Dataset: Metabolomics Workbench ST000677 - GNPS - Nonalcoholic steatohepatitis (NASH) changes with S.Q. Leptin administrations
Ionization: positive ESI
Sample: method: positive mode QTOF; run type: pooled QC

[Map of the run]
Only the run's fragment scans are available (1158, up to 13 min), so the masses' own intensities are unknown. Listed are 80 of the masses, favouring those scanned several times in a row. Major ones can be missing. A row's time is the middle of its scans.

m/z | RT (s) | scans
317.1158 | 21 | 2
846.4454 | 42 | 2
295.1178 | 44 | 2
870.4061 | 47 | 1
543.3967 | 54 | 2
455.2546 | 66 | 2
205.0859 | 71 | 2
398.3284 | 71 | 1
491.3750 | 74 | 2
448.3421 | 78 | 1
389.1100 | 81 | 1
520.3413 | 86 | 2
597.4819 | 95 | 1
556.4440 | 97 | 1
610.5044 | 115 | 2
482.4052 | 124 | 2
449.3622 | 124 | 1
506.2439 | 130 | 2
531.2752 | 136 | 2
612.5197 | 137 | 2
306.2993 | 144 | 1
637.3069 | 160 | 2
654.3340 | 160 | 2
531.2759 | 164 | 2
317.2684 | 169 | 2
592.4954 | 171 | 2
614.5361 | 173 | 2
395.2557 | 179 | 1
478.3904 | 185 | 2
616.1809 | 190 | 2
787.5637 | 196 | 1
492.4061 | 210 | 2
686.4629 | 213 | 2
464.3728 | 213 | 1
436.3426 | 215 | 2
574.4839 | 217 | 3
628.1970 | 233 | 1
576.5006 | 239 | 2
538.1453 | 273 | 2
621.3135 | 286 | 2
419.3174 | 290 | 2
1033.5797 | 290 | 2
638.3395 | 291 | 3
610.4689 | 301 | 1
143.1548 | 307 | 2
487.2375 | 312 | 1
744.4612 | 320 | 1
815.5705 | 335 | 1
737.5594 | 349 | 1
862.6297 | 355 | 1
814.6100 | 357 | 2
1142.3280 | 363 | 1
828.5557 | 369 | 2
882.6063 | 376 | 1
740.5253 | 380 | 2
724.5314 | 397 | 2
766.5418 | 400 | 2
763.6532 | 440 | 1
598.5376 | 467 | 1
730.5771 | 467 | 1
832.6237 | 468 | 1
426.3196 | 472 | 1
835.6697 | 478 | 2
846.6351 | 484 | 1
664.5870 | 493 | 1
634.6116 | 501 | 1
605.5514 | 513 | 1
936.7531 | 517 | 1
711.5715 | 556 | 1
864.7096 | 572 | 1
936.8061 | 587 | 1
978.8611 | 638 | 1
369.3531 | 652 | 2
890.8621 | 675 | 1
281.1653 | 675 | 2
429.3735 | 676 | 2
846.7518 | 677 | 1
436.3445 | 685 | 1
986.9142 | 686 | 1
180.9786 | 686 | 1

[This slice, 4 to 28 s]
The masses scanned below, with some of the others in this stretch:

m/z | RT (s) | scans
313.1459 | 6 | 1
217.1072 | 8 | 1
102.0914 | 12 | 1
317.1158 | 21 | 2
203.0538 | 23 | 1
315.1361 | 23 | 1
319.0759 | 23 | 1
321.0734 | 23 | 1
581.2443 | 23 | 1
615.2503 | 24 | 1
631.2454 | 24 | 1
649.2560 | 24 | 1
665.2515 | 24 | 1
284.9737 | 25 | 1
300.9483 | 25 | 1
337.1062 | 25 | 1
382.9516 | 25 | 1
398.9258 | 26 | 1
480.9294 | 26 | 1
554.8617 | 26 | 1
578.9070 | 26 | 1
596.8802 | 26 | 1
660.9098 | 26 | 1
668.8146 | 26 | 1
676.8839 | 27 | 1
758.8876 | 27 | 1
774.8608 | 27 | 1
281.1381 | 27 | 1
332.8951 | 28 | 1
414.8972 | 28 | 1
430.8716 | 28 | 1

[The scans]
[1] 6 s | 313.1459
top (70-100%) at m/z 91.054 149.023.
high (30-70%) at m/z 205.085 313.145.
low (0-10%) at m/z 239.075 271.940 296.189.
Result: [M+H]+ of C19H20O4; probably Benzyl butyl phthalate, CCCCOC(=O)c1ccccc1C(=O)OCc1ccccc1 or a near isomer. Estimated probability 0.81.
Possible structures for C19H20O4 [M+H]+ (probability): Benzyl butyl phthalate, CCCCOC(=O)c1ccccc1C(=O)OCc1ccccc1 0.45 | not listed 0.55
Peak assignments: m/z 91.054 C7H7+ | m/z 149.023 C8H5O3+ | m/z 205.085 C12H13O3+ | m/z 313.145 C19H21O4+ (precursor)

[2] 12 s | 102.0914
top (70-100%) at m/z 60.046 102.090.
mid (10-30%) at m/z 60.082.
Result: Ion formula probably C5H12NO+.

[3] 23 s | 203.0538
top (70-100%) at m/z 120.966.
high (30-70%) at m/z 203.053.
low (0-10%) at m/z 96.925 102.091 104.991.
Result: Ion formula probably C7H8N4NaO2+. This ion alone may not settle the call.

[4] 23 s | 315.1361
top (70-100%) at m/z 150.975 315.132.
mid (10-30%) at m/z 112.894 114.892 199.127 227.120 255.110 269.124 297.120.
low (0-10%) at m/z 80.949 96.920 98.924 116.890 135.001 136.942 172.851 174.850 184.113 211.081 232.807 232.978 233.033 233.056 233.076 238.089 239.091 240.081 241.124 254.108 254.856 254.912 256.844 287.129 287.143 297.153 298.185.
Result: Ion formula C17H19N2O4+; adduct and structure open. A better scan would help confirm this.

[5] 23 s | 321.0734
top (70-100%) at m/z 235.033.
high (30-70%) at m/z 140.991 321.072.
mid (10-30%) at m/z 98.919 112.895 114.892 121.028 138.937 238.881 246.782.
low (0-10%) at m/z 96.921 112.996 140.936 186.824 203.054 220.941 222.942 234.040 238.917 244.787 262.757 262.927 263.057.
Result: Ranked ion formulas (unconfirmed): C15H17N2O2S2+ 0.09.

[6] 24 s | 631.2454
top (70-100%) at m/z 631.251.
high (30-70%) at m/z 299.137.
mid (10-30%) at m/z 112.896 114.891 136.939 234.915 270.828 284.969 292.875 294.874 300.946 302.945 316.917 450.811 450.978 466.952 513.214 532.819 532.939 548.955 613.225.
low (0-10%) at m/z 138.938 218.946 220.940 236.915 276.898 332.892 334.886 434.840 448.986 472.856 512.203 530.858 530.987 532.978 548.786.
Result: Ion formula probably C33H35N4O9+. A better scan would help confirm this.

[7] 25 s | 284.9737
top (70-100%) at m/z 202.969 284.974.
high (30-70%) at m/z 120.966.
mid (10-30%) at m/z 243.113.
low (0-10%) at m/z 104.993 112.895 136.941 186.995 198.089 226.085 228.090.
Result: Probably not a sample metabolite as such: salt cluster ion, C6H9O6Na3K+. Estimated probability 0.97.

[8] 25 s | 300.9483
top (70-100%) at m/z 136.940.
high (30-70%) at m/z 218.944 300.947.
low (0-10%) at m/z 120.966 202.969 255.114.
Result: Likely inorganic or metal-containing ion. Estimated probability 0.80.

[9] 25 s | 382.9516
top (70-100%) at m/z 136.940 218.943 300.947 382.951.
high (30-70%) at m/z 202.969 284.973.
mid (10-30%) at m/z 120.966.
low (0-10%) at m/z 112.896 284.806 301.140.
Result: Likely inorganic or metal-containing ion. Estimated probability 0.80.

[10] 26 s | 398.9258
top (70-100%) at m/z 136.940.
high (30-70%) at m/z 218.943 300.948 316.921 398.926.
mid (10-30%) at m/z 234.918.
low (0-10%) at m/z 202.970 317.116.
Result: Likely inorganic or metal-containing ion. Estimated probability 0.80.

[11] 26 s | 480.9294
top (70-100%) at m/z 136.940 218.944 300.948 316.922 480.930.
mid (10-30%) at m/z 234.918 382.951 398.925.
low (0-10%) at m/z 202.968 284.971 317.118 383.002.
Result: Likely inorganic or metal-containing ion. Estimated probability 0.80.

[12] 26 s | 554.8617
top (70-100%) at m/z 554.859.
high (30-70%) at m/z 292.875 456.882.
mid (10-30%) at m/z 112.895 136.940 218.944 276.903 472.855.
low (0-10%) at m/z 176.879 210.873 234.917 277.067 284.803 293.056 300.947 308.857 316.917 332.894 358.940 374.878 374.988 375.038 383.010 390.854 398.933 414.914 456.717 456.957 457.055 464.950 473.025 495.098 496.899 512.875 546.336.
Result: Likely inorganic or metal-containing ion. Estimated probability 0.80.

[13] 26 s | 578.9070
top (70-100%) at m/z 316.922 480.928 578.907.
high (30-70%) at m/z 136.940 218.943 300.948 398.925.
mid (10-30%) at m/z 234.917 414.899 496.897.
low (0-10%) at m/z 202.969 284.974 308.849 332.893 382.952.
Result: Likely inorganic or metal-containing ion. Estimated probability 0.80.

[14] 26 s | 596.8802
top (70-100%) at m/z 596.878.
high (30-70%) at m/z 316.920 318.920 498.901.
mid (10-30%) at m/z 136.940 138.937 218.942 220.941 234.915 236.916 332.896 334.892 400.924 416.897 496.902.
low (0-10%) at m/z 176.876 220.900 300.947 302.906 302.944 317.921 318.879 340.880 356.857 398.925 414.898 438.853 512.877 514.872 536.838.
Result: Likely inorganic or metal-containing ion. Estimated probability 0.80.

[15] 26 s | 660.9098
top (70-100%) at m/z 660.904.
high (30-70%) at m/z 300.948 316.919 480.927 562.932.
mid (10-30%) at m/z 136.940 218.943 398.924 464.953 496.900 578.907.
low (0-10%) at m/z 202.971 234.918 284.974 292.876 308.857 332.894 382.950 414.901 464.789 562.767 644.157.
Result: Likely inorganic or metal-containing ion. Estimated probability 0.80.

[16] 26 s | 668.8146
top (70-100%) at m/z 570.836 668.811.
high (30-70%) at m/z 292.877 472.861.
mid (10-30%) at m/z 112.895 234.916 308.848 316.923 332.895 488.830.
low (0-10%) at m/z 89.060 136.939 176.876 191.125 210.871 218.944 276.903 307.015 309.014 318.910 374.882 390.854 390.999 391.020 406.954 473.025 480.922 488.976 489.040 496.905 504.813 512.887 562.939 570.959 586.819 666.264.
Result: Likely inorganic or metal-containing ion. Estimated probability 0.80.

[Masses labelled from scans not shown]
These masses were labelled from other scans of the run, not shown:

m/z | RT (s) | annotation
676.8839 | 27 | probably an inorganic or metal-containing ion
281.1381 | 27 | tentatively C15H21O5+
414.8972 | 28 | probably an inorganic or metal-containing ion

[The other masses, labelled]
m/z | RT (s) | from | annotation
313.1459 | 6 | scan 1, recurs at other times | likely Benzyl butyl phthalate or an isomer, C19H20O4 [M+H]+, usually a lab contaminant (perhaps background, or a peak's tail)
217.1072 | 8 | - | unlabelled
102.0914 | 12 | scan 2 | tentatively C5H12NO+
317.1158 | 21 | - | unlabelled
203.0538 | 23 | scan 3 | tentatively C7H8N4NaO2+
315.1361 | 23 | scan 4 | probably C17H19N2O4+
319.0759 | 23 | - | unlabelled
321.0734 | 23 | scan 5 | unlabelled
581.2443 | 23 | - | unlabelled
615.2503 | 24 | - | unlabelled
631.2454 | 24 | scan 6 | tentatively C33H35N4O9+
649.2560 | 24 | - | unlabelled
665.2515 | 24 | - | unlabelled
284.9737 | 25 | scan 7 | probably a salt cluster ion
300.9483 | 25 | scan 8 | probably an inorganic or metal-containing ion
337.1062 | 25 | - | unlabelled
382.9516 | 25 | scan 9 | probably an inorganic or metal-containing ion
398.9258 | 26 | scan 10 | probably an inorganic or metal-containing ion
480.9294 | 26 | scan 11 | probably an inorganic or metal-containing ion
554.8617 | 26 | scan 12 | probably an inorganic or metal-containing ion
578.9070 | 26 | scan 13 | probably an inorganic or metal-containing ion
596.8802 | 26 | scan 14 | probably an inorganic or metal-containing ion
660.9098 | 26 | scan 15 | probably an inorganic or metal-containing ion
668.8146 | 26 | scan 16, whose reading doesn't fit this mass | unlabelled
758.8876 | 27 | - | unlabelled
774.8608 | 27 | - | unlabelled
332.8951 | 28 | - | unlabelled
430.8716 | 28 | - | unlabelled